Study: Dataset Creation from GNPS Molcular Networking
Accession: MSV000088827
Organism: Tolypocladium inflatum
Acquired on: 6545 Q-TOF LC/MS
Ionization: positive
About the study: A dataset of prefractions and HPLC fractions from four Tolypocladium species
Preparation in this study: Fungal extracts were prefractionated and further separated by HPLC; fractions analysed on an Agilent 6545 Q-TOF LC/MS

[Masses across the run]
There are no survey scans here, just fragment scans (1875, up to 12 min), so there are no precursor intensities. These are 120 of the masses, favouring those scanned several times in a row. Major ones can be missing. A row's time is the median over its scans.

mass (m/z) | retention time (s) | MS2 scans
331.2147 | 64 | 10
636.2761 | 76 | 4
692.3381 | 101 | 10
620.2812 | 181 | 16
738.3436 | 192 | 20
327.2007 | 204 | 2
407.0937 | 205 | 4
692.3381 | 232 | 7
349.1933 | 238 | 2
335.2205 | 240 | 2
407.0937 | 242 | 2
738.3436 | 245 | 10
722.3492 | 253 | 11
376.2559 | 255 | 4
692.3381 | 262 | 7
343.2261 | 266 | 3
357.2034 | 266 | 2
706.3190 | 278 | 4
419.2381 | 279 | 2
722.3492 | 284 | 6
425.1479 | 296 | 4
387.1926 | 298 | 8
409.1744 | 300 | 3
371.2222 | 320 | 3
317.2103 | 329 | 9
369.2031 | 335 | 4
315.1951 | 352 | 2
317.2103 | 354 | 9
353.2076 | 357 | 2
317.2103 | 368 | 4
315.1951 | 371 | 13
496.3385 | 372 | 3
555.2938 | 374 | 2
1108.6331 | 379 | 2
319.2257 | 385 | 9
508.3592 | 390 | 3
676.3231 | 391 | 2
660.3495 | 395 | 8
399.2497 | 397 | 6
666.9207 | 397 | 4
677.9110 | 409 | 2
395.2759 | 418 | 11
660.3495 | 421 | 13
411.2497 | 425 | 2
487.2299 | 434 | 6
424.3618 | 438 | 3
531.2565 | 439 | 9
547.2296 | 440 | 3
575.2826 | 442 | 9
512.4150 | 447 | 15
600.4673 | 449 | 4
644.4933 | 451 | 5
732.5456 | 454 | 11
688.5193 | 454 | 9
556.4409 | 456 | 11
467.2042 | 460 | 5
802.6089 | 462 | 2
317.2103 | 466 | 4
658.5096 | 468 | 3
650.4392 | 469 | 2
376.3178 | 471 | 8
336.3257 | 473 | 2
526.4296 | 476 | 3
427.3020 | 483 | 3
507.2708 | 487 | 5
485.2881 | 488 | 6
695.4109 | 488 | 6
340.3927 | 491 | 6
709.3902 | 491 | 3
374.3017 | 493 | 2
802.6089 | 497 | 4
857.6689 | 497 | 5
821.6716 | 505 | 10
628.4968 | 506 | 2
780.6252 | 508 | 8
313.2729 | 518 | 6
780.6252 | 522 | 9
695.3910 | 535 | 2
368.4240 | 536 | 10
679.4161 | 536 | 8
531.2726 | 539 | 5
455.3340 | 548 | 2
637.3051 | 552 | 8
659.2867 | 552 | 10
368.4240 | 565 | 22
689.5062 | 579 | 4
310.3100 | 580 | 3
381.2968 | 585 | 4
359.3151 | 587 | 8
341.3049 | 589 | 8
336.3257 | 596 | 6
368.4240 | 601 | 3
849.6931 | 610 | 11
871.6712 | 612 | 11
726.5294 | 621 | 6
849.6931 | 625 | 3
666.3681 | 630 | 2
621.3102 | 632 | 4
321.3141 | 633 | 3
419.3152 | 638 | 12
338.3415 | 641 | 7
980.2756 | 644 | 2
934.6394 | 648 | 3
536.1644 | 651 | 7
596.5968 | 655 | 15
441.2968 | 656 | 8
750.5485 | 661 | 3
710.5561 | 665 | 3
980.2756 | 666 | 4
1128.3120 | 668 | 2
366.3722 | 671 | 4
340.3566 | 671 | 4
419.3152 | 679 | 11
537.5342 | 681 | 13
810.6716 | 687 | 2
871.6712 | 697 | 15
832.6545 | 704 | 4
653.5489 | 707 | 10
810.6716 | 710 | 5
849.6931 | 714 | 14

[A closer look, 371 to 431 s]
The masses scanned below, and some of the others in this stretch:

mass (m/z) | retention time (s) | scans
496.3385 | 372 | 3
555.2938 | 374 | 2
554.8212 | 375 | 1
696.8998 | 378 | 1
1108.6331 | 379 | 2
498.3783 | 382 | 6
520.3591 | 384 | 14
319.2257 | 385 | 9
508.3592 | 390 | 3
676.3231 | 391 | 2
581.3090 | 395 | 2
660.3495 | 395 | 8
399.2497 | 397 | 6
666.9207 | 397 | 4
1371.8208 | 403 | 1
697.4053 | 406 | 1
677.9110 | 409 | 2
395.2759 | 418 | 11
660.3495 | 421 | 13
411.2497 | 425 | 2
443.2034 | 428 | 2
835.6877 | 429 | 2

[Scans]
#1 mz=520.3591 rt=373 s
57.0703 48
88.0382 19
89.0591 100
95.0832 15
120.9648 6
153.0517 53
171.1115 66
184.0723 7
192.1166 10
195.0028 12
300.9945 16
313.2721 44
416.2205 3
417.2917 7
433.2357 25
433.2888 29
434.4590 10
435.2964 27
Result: Low-mass fragments fit 89.0591 C4H9O2+, 88.0382 C3H6NO2+, 57.0703 C4H9+. Possible markers: 89.0591 (polyethylene glycol unit).

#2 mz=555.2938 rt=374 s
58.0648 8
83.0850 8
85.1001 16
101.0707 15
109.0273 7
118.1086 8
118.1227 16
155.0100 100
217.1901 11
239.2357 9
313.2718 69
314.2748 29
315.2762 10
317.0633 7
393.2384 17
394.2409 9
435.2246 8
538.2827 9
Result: Low-mass fragments fit 118.1227 C6H16NO+, 101.0707 C4H9N2O+, 85.1001 C6H13+, 83.0850 C6H11+, 58.0648 C3H8N+.

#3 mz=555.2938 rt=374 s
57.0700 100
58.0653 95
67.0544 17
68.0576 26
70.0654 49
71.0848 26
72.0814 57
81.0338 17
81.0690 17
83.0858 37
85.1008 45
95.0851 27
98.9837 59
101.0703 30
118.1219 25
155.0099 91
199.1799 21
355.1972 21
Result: Low-mass fragments fit 118.1219 C6H16NO+, 101.0703 C4H9N2O+, 95.0851 C7H11+, 85.1008 C6H13+, 83.0858 C6H11+, 81.0690 C6H9+, 81.0338 C5H5O+, 72.0814 C4H10N+, 71.0848 C5H11+, 70.0654 C4H8N+, 67.0544 C5H7+, 58.0653 C3H8N+, 57.0700 C4H9+. Possible markers: 70.0654 (proline immonium).

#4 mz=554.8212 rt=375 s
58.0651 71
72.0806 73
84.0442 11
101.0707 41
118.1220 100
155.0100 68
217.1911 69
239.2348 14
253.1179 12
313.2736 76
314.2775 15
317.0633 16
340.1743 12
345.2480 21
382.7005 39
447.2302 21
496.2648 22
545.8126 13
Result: Low-mass fragments fit 118.1220 C6H16NO+, 101.0707 C4H9N2O+, 84.0442 C4H6NO+, 72.0806 C4H10N+, 58.0651 C3H8N+.

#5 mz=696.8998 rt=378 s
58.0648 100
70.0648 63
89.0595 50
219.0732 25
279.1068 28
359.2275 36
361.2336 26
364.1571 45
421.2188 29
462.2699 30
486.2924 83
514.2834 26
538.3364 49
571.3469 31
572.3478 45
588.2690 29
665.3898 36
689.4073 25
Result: Low-mass fragments fit 89.0595 C4H9O2+, 70.0648 C4H8N+, 58.0648 C3H8N+. Possible markers: 89.0595 (polyethylene glycol unit), 70.0648 (proline immonium).

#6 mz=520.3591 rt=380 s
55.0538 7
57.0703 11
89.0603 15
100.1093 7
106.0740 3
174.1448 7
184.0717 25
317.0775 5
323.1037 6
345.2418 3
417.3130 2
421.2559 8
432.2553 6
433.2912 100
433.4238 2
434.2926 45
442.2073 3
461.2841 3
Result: Ion formula probably C28H51NNaO6+. This ion alone may not settle the call. Confidence 0.80.
Peak assignments: 55.0538 C4H7+ | 57.0703 C4H9+ | 421.2559 C22H38NaO6+ (loss of C6H13N) | 433.2912 C24H42NaO5+ (loss of C4H9NO)

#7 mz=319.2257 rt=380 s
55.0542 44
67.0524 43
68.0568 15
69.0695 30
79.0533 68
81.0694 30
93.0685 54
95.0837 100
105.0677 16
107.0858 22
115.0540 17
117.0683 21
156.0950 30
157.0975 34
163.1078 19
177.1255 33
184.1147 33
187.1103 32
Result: The ion is C20H31O3+. Much of the strong signal is not assigned to this ion.

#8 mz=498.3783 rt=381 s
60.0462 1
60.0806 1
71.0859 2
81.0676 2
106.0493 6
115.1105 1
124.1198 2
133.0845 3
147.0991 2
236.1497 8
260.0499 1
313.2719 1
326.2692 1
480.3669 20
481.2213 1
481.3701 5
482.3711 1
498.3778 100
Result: lyso-DGTS or lyso-DGTA betaine lipid; LDGTS 18:2; C28H51NO6; [M+H]+.
Peak assignments: 71.0859 C5H11+ | 106.0493 C3H8NO3+ | 236.1497 C10H22NO5+ | 313.2719 C19H37O3+ | 326.2692 C19H36NO3+ | 480.3669 C28H50NO5+ (loss of H2O) | 498.3778 C28H52NO6+ precursor

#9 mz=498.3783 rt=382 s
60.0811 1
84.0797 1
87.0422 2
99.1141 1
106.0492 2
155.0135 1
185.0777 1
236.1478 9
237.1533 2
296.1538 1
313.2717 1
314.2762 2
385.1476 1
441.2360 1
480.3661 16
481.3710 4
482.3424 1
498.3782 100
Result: Ion formula probably C28H52NO6+. Confidence 0.68.
Peak assignments: 60.0811 C3H10N+ | 84.0797 C5H10N+ | 106.0492 C3H8NO3+ | 236.1478 C10H22NO5+ | 313.2717 C19H37O3+ | 480.3661 C28H50NO5+ (loss of H2O) | 498.3782 C28H52NO6+ precursor

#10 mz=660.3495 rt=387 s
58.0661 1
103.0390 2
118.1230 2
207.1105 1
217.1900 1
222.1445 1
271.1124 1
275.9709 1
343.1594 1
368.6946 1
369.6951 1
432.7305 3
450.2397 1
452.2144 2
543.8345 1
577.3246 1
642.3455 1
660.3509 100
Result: Low-mass fragments fit 118.1230 C6H16NO+, 103.0390 C4H7O3+.

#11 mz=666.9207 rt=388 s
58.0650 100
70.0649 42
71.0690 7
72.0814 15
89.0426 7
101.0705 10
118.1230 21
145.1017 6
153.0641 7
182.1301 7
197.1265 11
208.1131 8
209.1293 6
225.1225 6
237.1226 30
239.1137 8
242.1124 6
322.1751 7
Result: Low-mass fragments fit 145.1017 C11H13+, 118.1230 C6H16NO+, 101.0705 C4H9N2O+, 72.0814 C4H10N+, 70.0649 C4H8N+, 58.0650 C3H8N+. Possible markers: 70.0649 (proline immonium).

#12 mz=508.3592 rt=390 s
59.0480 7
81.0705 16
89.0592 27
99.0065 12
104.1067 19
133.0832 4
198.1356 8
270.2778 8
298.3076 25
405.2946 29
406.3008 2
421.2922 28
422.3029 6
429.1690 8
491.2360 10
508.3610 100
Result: Low-mass fragments fit 104.1067 C5H14NO+, 89.0592 C4H9O2+, 81.0705 C6H9+, 59.0480 C3H7O+. Possible markers: 104.1067 (choline), 89.0592 (polyethylene glycol unit).

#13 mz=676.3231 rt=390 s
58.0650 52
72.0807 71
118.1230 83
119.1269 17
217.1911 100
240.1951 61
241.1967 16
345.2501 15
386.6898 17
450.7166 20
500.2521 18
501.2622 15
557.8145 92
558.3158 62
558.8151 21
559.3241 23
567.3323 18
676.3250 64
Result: Low-mass fragments fit 118.1230 C6H16NO+, 72.0807 C4H10N+, 58.0650 C3H8N+.

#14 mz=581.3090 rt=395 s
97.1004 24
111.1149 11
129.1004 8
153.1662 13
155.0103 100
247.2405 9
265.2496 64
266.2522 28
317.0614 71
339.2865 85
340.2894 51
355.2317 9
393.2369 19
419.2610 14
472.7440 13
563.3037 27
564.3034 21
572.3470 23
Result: Likely the lipid LPI 18:1 (C27H51O12P, [M+H-H2O]+).

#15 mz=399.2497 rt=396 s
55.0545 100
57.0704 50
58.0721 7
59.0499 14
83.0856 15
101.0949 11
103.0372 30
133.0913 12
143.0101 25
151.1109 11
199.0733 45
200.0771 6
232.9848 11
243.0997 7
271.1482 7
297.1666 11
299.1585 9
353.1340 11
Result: C18H39O7P, seen as [M+H]+; assigned to Tri(butoxyethyl)phosphate, CCCCOCCOP(=O)(OCCOCCCC)OCCOCCCC. Confidence 0.90. Class: Organic phosphoric acids and derivatives.
Peak assignments: 55.0545 C4H7+ | 57.0704 C4H9+ (piece *CCCC) | 59.0499 C3H7O+ | 83.0856 C6H11+ | 143.0101 C2H8O5P+ | 151.1109 C10H15O+ | 199.0733 C6H16O5P+ | 243.0997 C8H20O6P+
Structure candidates for C18H39O7P [M+H]+, most likely first: Tri(butoxyethyl)phosphate, CCCCOCCOP(=O)(OCCOCCCC)OCCOCCCC: 0.90 | other: 0.10

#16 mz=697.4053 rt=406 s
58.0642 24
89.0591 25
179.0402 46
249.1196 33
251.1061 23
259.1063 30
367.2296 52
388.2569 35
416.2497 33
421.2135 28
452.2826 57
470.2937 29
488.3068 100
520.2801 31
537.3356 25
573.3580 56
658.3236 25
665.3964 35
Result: Low-mass fragments fit 89.0591 C4H9O2+, 58.0642 C3H8N+. Possible markers: 89.0591 (polyethylene glycol unit).

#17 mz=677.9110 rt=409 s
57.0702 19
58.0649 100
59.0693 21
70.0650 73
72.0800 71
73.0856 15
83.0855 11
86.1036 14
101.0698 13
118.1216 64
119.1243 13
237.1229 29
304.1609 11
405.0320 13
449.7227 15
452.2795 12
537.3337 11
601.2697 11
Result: Low-mass fragments fit 118.1216 C6H16NO+, 101.0698 C4H9N2O+, 83.0855 C6H11+, 72.0800 C4H10N+, 70.0650 C4H8N+, 58.0649 C3H8N+, 57.0702 C4H9+. Possible markers: 70.0650 (proline immonium).

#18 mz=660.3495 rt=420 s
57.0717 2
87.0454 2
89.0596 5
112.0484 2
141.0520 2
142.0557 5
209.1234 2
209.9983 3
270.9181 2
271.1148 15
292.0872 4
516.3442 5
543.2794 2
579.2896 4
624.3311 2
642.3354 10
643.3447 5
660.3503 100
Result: Ion formula probably C37H51NNaO8+. Confidence 0.59.
Peak assignments: 141.0520 C5H10NaO3+ | 271.1148 C11H20NaO6+ | 579.2896 C32H44NaO8+ (loss of C5H7N) | 642.3354 C37H49NNaO7+ (loss of H2O) | 643.3447 C37H50NNaO7+• | 660.3503 C37H51NNaO8+ precursor

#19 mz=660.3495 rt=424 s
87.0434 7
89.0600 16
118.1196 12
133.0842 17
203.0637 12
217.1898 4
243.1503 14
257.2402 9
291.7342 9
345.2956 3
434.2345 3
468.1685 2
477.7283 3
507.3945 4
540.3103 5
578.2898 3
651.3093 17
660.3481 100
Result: Low-mass fragments fit 89.0600 C4H9O2+, 87.0434 C4H7O2+. Possible markers: 89.0600 (polyethylene glycol unit).

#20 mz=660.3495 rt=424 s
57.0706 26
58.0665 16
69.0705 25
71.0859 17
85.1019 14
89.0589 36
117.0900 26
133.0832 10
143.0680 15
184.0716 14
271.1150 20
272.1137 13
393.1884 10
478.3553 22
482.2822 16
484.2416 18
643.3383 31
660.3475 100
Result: Low-mass fragments fit 89.0589 C4H9O2+, 85.1019 C6H13+, 71.0859 C5H11+, 69.0705 C5H9+, 57.0706 C4H9+. Possible markers: 89.0589 (polyethylene glycol unit).

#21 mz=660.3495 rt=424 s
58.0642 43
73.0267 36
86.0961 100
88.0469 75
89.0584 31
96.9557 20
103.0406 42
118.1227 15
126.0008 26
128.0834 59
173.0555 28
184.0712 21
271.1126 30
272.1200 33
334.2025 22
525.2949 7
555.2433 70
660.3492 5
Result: Low-mass fragments fit 118.1227 C6H16NO+, 86.0961 C5H12N+, 58.0642 C3H8N+.

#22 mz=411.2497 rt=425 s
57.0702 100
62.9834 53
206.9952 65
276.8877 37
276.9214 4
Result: Ion formula probably C24H36NaO4+. Confidence 0.53.
Peak assignments: 57.0702 C4H9+ | 62.9834 C2NaO+

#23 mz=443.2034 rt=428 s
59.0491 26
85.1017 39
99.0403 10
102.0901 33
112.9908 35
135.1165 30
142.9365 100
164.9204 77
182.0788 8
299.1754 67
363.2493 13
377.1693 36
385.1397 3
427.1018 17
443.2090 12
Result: Low-mass fragments fit 135.1165 C10H15+, 85.1017 C6H13+, 59.0491 C3H7O+.

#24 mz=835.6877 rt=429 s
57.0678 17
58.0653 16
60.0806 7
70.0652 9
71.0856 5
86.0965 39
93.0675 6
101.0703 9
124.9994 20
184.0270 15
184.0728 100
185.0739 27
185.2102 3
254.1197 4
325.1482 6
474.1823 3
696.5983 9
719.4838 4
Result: The ion is C46H96N2O8P+. Confidence 0.99. Class: Glycerophospholipids.
Peak assignments: 58.0653 C3H8N+ | 60.0806 C3H10N+ | 70.0652 C4H8N+ | 71.0856 C5H11+ | 86.0965 C5H12N+ | 101.0703 C4H9N2O+ | 124.9994 C2H6O4P+ | 184.0728 C5H15NO4P+

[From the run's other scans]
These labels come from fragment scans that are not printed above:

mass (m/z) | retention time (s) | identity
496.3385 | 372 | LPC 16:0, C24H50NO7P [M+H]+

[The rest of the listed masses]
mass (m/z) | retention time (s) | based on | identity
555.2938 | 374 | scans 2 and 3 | unlabelled
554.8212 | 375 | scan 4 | unlabelled
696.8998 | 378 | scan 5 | unlabelled
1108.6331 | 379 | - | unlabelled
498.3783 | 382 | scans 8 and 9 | LDGTS 18:2, C28H51NO6 [M+H]+
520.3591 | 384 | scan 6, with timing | probably [M+Na]+ of the molecule that gives 498.3783 (LDGTS 18:2)
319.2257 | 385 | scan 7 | probably C20H31O3+ (the spectrum may be mixed)
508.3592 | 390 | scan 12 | unlabelled
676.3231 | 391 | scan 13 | unlabelled
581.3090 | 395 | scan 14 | likely LPI 18:1, C27H51O12P [M+H-H2O]+
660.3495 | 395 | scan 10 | unlabelled
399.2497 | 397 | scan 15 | Tri(butoxyethyl)phosphate, C18H39O7P [M+H]+, usually a lab contaminant
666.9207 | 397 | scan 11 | unlabelled
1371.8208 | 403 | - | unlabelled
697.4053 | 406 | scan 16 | unlabelled
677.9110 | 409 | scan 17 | unlabelled
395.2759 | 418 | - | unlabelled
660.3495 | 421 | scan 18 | tentatively C37H51NNaO8+
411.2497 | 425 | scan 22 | tentatively C24H36NaO4+
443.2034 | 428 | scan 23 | unlabelled
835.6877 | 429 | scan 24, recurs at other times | C46H96N2O8P+ (perhaps background, or a peak's tail)

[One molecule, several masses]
- At 382 s, 2 masses probably come from one molecule, LDGTS 18:2 (C28H51NO6): 498.3783 [M+H]+ and 520.3591 [M+Na]+.